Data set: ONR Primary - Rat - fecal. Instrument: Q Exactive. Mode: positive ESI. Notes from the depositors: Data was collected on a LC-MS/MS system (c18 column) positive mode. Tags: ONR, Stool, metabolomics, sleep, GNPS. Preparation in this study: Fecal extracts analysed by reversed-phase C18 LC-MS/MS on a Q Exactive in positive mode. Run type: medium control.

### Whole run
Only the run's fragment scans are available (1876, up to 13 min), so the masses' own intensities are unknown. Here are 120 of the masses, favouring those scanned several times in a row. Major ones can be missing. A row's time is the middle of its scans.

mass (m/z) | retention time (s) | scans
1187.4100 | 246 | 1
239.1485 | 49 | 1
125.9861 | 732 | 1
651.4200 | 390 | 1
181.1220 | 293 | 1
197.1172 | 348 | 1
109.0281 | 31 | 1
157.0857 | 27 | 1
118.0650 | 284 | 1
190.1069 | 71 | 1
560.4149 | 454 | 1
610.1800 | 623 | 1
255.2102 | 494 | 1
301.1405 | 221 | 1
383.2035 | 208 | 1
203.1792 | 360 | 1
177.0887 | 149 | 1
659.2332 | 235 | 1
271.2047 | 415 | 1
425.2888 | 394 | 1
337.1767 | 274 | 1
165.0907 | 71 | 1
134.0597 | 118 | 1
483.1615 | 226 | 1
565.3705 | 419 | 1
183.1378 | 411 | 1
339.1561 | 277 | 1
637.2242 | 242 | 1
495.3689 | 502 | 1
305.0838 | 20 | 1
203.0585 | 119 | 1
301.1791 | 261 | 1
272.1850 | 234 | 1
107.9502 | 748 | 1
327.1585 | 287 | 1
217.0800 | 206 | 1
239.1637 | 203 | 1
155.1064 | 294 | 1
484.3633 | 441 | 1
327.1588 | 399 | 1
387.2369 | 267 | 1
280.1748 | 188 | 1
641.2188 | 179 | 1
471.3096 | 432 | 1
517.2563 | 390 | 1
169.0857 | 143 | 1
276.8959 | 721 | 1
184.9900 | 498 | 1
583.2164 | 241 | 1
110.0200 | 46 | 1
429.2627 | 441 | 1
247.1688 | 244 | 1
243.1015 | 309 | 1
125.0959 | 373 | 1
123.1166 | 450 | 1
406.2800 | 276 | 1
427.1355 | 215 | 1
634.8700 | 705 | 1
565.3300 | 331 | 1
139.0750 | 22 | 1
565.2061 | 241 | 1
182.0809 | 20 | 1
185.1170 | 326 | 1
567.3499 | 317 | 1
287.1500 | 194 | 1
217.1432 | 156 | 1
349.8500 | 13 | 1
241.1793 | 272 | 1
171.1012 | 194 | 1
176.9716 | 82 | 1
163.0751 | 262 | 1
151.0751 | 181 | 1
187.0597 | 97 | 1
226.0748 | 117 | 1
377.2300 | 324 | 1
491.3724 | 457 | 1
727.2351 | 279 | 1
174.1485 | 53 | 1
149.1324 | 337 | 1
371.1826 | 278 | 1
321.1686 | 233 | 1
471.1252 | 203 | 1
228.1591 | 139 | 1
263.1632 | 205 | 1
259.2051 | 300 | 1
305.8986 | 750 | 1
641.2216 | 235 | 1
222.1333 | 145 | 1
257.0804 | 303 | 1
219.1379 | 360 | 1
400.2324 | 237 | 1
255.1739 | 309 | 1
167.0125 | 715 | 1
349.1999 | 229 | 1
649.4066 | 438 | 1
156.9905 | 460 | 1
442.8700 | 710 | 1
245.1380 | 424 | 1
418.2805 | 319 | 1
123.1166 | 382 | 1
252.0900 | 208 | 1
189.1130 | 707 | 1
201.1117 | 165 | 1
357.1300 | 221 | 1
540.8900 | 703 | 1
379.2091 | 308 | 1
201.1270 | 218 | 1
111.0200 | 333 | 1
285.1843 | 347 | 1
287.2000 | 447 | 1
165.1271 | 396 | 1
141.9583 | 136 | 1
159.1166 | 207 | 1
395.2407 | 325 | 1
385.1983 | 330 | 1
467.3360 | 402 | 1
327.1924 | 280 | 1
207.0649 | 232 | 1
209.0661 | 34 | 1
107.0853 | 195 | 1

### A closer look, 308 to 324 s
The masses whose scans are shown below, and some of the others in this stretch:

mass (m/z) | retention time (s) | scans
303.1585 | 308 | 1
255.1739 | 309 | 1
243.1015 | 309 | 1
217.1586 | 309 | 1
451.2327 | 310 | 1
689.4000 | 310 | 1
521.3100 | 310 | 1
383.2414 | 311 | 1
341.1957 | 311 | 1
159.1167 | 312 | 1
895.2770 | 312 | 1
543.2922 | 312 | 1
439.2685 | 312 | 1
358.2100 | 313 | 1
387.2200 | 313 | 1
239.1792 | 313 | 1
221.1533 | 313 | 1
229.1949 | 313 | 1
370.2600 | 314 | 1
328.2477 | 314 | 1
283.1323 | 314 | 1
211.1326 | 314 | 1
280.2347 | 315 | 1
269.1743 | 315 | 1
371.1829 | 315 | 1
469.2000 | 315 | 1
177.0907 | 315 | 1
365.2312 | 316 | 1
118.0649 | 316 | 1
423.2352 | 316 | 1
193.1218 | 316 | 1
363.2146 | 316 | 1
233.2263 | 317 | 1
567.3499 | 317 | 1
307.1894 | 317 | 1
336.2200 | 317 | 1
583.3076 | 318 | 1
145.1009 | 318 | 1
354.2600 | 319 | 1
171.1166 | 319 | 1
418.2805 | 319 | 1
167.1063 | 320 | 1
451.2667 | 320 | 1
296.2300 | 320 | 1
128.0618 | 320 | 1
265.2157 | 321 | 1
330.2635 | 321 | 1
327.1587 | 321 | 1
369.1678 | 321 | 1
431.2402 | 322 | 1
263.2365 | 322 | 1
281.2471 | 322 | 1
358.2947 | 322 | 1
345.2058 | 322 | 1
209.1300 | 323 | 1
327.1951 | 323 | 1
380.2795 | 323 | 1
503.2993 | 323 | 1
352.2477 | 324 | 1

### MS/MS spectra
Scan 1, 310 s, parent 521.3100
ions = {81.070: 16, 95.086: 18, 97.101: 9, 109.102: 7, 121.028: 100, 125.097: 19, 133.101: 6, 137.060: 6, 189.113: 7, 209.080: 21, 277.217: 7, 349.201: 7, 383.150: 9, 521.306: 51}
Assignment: Fragments with one fitting formula: 137.060 C8H9O2+, 133.101 C10H13+, 109.102 C8H13+, 97.101 C7H13+, 95.086 C7H11+, 81.070 C6H9+.

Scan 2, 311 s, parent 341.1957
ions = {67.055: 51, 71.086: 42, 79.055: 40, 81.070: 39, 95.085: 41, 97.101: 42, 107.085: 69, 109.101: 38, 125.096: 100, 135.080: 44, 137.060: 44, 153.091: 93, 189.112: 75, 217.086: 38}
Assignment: Ion formula C18H29O6+; adduct and structure open.
Annotated peaks: 189.112: C9H17O4+; 153.091: C9H13O2+; 137.060: C8H9O2+; 135.080: C9H11O+; 125.096: C8H13O+; 109.101: C8H13+; 107.085: C8H11+; 97.101: C7H13+; 95.085: C7H11+; 81.070: C6H9+; 79.055: C6H7+; 71.086: C5H11+; 67.055: C5H7+

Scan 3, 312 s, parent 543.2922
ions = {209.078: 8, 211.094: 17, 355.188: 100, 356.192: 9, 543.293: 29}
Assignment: Ion C29H44NaO8+, likely [M+Na]+ of C29H44O8; structure open.
Annotated peaks: 543.293: C29H44NaO8+ (precursor); 355.188: C20H28NaO4+; 211.094: C9H16NaO4+; 209.078: C9H14NaO4+

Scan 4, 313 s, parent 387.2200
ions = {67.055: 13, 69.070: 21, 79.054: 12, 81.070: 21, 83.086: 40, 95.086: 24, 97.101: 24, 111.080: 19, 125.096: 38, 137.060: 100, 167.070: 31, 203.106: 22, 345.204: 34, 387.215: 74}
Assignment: Fragments with one fitting formula: 167.070 C9H11O3+, 137.060 C8H9O2+, 125.096 C8H13O+, 111.080 C7H11O+, 97.101 C7H13+, 95.086 C7H11+, 83.086 C6H11+, 81.070 C6H9+, 79.054 C6H7+, 69.070 C5H9+, 67.055 C5H7+. Ranked ion formulas (unconfirmed): C20H35O5S+, score 0.28.

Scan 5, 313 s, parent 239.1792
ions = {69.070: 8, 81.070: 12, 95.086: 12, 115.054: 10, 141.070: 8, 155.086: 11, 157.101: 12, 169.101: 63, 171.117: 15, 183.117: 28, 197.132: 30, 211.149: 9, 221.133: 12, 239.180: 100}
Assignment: Ion formula C18H23+; adduct and structure open.
Annotated peaks: 239.180: C18H23+ (precursor); 211.149: C16H19+ (C2H4 lost); 197.132: C15H17+ (C3H6 lost); 183.117: C14H15+ (C4H8 lost); 171.117: C13H15+ (C5H8 lost); 169.101: C13H13+ (C5H10 lost); 157.101: C12H13+ (C6H10 lost); 155.086: C12H11+ (C6H12 lost); 141.070: C11H9+ (C7H14 lost); 115.054: C9H7+; 95.086: C7H11+; 81.070: C6H9+; 69.070: C5H9+

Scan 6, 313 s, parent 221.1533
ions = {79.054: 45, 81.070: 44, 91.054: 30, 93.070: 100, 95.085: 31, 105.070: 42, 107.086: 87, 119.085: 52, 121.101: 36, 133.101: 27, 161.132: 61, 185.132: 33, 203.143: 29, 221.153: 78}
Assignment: Ion formula C14H21O2+; adduct and structure open.
Annotated peaks: 221.153: C14H21O2+ (precursor); 203.143: C14H19O+ (H2O lost); 185.132: C14H17+ (2 H2O lost); 161.132: C12H17+ (C2H4O2 lost); 133.101: C10H13+ (C4H8O2 lost); 121.101: C9H13+; 119.085: C9H11+; 107.086: C8H11+; 105.070: C8H9+; 95.085: C7H11+; 93.070: C7H9+; 91.054: C7H7+; 81.070: C6H9+; 79.054: C6H7+

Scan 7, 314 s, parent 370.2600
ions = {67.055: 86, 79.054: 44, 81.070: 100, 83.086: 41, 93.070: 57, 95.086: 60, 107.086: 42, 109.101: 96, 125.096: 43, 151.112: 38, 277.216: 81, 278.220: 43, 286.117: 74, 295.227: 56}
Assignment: Best ion formula, uncertain: C20H36NO5+.
Annotated peaks: 295.227: C18H31O3+ (C2H5NO2 lost); 277.216: C18H29O2+ (C2H7NO3 lost); 151.112: C10H15O+; 125.096: C8H13O+; 109.101: C8H13+; 107.086: C8H11+; 95.086: C7H11+; 93.070: C7H9+; 83.086: C6H11+; 81.070: C6H9+; 79.054: C6H7+; 67.055: C5H7+

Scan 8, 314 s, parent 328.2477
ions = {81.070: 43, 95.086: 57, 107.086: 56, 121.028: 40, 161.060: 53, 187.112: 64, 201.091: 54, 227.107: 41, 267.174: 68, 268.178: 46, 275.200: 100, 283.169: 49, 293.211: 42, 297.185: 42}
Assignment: Best ion formula, uncertain: C18H34NO4+.
Annotated peaks: 293.211: C18H29O3+ (H2O + NH3 lost); 275.200: C18H27O2+ (2 H2O + NH3 lost); 161.060: C10H9O2+; 121.028: C7H5O2+; 107.086: C8H11+; 95.086: C7H11+; 81.070: C6H9+

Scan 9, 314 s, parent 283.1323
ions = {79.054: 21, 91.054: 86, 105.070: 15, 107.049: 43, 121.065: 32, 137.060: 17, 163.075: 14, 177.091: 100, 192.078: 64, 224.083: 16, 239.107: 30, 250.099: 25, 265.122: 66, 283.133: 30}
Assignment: Ion formula C18H19O3+; adduct and structure open.
Annotated peaks: 283.133: C18H19O3+ (precursor); 265.122: C18H17O2+ (H2O lost); 250.099: C17H14O2+•; 239.107: C16H15O2+ (C2H4O lost); 224.083: C15H12O2+•; 192.078: C11H12O3+•; 177.091: C11H13O2+; 163.075: C10H11O2+; 137.060: C8H9O2+; 121.065: C8H9O+; 107.049: C7H7O+; 105.070: C8H9+; 91.054: C7H7+; 79.054: C6H7+

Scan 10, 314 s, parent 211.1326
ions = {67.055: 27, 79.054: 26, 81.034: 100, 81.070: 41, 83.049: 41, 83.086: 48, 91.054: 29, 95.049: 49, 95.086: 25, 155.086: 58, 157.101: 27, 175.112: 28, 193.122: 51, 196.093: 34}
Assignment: Ion formula C12H19O3+; adduct and structure open.
Annotated peaks: 193.122: C12H17O2+ (H2O lost); 175.112: C12H15O+ (2 H2O lost); 157.101: C12H13+ (3 H2O lost); 95.086: C7H11+; 95.049: C6H7O+; 91.054: C7H7+; 83.086: C6H11+; 83.049: C5H7O+; 81.070: C6H9+; 81.034: C5H5O+; 79.054: C6H7+; 67.055: C5H7+

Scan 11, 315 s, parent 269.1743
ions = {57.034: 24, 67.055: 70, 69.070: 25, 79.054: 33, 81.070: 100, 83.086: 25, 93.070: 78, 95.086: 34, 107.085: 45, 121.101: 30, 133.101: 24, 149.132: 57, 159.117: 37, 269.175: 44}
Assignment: Ion formula C15H25O4+; adduct and structure open.
Annotated peaks: 269.175: C15H25O4+ (precursor); 159.117: C12H15+; 149.132: C11H17+; 133.101: C10H13+; 121.101: C9H13+; 107.085: C8H11+; 95.086: C7H11+; 93.070: C7H9+; 83.086: C6H11+; 81.070: C6H9+; 79.054: C6H7+; 69.070: C5H9+; 67.055: C5H7+; 57.034: C3H5O+

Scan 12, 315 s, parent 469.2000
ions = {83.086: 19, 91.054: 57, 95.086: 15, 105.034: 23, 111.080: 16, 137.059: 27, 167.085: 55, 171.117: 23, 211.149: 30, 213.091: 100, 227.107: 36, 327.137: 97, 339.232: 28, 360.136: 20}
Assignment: Ranked ion formulas (unconfirmed): C30H29O5+, score 0.88. Assuming C30H29O5+: fragments: 327.137 C23H19O2+, 227.107 C15H15O2+, 213.091 C14H13O2+, 211.149 C16H19+, 171.117 C13H15+, 167.085 C13H11+, 137.059 C8H9O2+, 111.080 C7H11O+, 105.034 C7H5O+, 95.086 C7H11+, 91.054 C7H7+, 83.086 C6H11+.

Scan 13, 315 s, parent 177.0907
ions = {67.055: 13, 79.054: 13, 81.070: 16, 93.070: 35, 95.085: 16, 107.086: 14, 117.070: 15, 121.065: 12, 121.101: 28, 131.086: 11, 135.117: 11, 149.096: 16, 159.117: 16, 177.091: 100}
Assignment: Ion formula C11H13O2+; adduct and structure open.
Annotated peaks: 177.091: C11H13O2+ (precursor); 149.096: C10H13O+ (CO lost); 131.086: C10H11+ (CH2O2 lost); 121.101: C9H13+ (C2O2 lost); 121.065: C8H9O+ (C3H4O lost); 117.070: C9H9+ (C2H4O2 lost); 107.086: C8H11+ (C3H2O2 lost); 95.085: C7H11+ (C4H2O2 lost); 93.070: C7H9+ (C4H4O2 lost); 81.070: C6H9+ (C5H4O2 lost); 79.054: C6H7+ (C5H6O2 lost); 67.055: C5H7+

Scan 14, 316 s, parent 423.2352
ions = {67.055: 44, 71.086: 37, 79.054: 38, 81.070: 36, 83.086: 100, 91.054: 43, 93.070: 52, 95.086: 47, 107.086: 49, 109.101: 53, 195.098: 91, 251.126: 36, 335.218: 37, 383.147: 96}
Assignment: Fragments with one fitting formula: 109.101 C8H13+, 107.086 C8H11+, 95.086 C7H11+, 93.070 C7H9+, 91.054 C7H7+, 83.086 C6H11+, 81.070 C6H9+, 79.054 C6H7+, 71.086 C5H11+, 67.055 C5H7+. Possible markers: 91.054 (benzyl or tropylium).

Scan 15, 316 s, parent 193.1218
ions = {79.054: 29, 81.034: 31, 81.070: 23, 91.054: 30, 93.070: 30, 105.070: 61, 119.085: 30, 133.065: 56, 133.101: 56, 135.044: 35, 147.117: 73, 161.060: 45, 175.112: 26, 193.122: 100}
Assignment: Ion formula C12H17O2+; adduct and structure open.
Annotated peaks: 193.122: C12H17O2+ (precursor); 175.112: C12H15O+ (H2O lost); 147.117: C11H15+ (CH2O2 lost); 135.044: C8H7O2+ (C4H10 lost); 133.101: C10H13+ (C2H4O2 lost); 133.065: C9H9O+ (C3H8O lost); 119.085: C9H11+ (C3H6O2 lost); 105.070: C8H9+ (C4H8O2 lost); 93.070: C7H9+; 91.054: C7H7+; 81.070: C6H9+; 81.034: C5H5O+; 79.054: C6H7+

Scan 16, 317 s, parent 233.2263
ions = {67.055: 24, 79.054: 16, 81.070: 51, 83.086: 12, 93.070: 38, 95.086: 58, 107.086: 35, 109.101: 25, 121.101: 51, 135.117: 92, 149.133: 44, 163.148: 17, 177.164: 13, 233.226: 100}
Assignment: Ion formula C17H29+; adduct and structure open.
Annotated peaks: 233.226: C17H29+ (precursor); 177.164: C13H21+ (C4H8 lost); 163.148: C12H19+ (C5H10 lost); 149.133: C11H17+ (C6H12 lost); 135.117: C10H15+ (C7H14 lost); 121.101: C9H13+; 109.101: C8H13+; 107.086: C8H11+; 95.086: C7H11+; 93.070: C7H9+; 83.086: C6H11+; 81.070: C6H9+; 79.054: C6H7+; 67.055: C5H7+
Chance of each structure for C17H30O [M+H-H2O]+: heptadeca-7,9,12-trien-6-ol, CCCCC=CCC=CC=CC(O)CCCCC: 8%; C=CCCCCCC(O)C=CC=CCCCCC (in silico): 4%; something else: 88%

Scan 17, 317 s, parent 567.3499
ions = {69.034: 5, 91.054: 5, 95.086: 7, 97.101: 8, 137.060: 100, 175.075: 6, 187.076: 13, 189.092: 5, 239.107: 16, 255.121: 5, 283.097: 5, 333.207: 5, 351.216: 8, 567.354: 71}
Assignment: Fragments with one fitting formula: 137.060 C8H9O2+, 97.101 C7H13+, 95.086 C7H11+, 91.054 C7H7+.

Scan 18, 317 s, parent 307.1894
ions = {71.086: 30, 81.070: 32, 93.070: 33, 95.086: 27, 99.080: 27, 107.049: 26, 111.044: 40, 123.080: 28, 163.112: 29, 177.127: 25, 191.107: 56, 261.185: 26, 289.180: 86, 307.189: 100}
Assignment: A weak lead: FA 18:4;O3, C18H28O5, [M+H-H2O]+.
Annotated peaks: 307.189: C18H27O4+ (precursor); 289.180: C18H25O3+ (H2O lost); 261.185: C17H25O2+ (CH2O2 lost); 191.107: C12H15O2+; 177.127: C12H17O+; 163.112: C11H15O+; 123.080: C8H11O+; 111.044: C6H7O2+; 107.049: C7H7O+; 99.080: C6H11O+; 95.086: C7H11+; 93.070: C7H9+; 81.070: C6H9+; 71.086: C5H11+

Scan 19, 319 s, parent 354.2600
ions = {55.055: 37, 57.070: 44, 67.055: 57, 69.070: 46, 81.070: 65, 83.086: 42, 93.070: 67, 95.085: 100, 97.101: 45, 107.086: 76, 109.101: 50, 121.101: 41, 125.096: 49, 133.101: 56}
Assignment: Fragments with one fitting formula: 133.101 C10H13+, 125.096 C8H13O+, 121.101 C9H13+, 109.101 C8H13+, 107.086 C8H11+, 97.101 C7H13+, 95.085 C7H11+, 93.070 C7H9+, 83.086 C6H11+, 81.070 C6H9+, 69.070 C5H9+, 67.055 C5H7+, 55.055 C4H7+.

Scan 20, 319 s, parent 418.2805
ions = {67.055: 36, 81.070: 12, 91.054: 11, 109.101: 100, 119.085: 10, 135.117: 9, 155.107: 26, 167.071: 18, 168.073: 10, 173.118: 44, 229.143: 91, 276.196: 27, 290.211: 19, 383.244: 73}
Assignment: Best ion formula, uncertain: C21H40NO7+.
Annotated peaks: 383.244: C21H35O6+ (H2O + NH3 lost); 290.211: C18H28NO2+; 229.143: C12H21O4+; 173.118: C9H17O3+; 167.071: C9H11O3+; 155.107: C9H15O2+; 135.117: C10H15+; 119.085: C9H11+; 109.101: C8H13+; 91.054: C7H7+; 81.070: C6H9+; 67.055: C5H7+

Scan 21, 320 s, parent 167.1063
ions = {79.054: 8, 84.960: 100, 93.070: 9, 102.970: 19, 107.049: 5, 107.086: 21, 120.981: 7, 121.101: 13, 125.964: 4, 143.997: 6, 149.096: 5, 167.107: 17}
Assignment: Ion formula C10H15O2+; adduct and structure open. A better scan would help confirm this. Much of the strong signal is not assigned to this ion.

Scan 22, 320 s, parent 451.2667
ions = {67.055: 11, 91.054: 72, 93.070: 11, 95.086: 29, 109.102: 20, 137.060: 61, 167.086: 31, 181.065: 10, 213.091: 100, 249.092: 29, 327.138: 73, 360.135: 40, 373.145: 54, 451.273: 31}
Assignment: Fragments with one fitting formula: 137.060 C8H9O2+, 109.102 C8H13+, 95.086 C7H11+, 93.070 C7H9+, 91.054 C7H7+. Possible markers: 91.054 (benzyl or tropylium).

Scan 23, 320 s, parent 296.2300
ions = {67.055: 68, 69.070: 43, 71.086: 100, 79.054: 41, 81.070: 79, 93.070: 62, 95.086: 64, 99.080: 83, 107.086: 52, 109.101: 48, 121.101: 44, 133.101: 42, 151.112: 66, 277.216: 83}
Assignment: A weak lead: FA 18:3;O, C18H30O3, [M+H]+. What was isolated is the M+1 isotope of that ion.

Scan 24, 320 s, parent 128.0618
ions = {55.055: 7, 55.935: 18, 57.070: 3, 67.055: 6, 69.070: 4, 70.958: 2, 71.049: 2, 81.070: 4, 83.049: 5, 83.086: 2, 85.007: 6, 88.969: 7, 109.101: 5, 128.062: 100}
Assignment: Fragments with one fitting formula: 67.055 C5H7+.

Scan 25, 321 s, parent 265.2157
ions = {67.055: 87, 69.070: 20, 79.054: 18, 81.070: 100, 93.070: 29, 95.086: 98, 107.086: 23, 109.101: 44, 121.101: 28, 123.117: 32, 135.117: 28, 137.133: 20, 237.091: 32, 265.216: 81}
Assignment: Ion formula C17H29O2+; adduct and structure open.
Annotated peaks: 265.216: C17H29O2+ (precursor); 137.133: C10H17+; 135.117: C10H15+; 123.117: C9H15+; 121.101: C9H13+; 109.101: C8H13+; 107.086: C8H11+; 95.086: C7H11+; 93.070: C7H9+; 81.070: C6H9+; 79.054: C6H7+; 69.070: C5H9+; 67.055: C5H7+

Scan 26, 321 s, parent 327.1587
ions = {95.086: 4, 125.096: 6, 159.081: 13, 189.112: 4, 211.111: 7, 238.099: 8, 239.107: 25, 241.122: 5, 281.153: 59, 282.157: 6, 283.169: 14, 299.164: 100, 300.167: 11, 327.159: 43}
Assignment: Ion formula C20H23O4+; adduct and structure open.
Annotated peaks: 327.159: C20H23O4+ (precursor); 299.164: C19H23O3+ (CO lost); 283.169: C19H23O2+ (CO2 lost); 281.153: C19H21O2+ (CH2O2 lost); 241.122: C16H17O2+ (C4H6O2 lost); 239.107: C16H15O2+ (C4H8O2 lost); 211.111: C15H15O+; 189.112: C9H17O4+; 159.081: C11H11O+; 125.096: C8H13O+; 95.086: C7H11+

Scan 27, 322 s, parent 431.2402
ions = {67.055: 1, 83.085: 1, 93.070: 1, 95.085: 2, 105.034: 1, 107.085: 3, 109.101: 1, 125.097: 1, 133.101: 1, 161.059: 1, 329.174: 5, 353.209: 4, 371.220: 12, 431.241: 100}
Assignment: Ion C23H36NaO6+, likely [M+Na]+ of C23H36O6; structure open.
Annotated peaks: 431.241: C23H36NaO6+ (precursor); 371.220: C21H32NaO4+ (C2H4O2 lost); 353.209: C21H30NaO3+ (C2H6O3 lost); 329.174: C20H25O4+; 161.059: C10H9O2+; 133.101: C10H13+; 125.097: C8H13O+; 109.101: C8H13+; 107.085: C8H11+; 105.034: C7H5O+; 95.085: C7H11+; 93.070: C7H9+; 83.085: C6H11+; 67.055: C5H7+

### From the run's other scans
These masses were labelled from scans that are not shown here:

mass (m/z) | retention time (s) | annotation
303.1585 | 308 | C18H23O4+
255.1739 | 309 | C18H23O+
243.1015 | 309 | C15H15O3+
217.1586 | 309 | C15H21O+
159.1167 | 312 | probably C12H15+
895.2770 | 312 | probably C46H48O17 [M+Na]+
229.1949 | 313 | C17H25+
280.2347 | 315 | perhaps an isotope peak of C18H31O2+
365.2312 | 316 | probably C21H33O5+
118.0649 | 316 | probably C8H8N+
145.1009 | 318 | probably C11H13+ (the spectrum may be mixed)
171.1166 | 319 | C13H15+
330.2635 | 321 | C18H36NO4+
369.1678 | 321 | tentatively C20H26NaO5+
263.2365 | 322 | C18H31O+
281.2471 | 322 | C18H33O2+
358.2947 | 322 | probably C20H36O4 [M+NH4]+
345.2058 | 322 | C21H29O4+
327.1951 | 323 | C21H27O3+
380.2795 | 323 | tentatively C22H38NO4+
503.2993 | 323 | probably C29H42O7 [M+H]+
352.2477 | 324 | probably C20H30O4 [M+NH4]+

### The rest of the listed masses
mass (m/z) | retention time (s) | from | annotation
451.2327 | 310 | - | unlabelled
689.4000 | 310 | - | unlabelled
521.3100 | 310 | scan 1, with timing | probably [M+H]+ of the molecule that gives 543.2922 (C29H44O8)
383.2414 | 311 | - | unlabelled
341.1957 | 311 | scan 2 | C18H29O6+
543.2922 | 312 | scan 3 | probably C29H44O8 [M+Na]+
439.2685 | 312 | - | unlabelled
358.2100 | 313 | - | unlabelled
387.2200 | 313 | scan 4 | unlabelled
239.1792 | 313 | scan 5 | C18H23+
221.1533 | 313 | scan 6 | C14H21O2+
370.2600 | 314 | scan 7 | tentatively C20H36NO5+
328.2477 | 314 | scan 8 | tentatively C18H34NO4+
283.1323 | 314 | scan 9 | C18H19O3+
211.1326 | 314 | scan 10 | C12H19O3+
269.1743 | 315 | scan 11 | C15H25O4+
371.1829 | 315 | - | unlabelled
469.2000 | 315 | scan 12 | unlabelled
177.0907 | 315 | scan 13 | C11H13O2+
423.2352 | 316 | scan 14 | unlabelled
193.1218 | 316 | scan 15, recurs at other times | C12H17O2+ (perhaps background, or a peak's tail)
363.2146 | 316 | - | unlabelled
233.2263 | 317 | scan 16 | C17H29+
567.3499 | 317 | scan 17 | unlabelled
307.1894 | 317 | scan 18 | tentatively FA 18:4;O3, C18H28O5 [M+H-H2O]+
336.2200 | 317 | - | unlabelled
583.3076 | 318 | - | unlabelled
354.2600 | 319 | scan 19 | unlabelled
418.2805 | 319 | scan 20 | tentatively C21H40NO7+
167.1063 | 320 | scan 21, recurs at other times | probably C10H15O2+ (the spectrum may be mixed) (perhaps background, or a peak's tail)
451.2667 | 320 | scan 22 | unlabelled
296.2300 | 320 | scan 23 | perhaps an isotope peak of C18H31O3+
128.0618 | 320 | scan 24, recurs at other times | unlabelled (perhaps background, or a peak's tail)
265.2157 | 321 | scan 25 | C17H29O2+
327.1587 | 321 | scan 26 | C20H23O4+
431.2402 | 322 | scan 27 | probably C23H36O6 [M+Na]+
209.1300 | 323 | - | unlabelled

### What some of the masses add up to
- At 312 s, 2 masses probably come from one molecule, C29H44O8: 543.2922 [M+Na]+ and 521.3100 [M+H]+.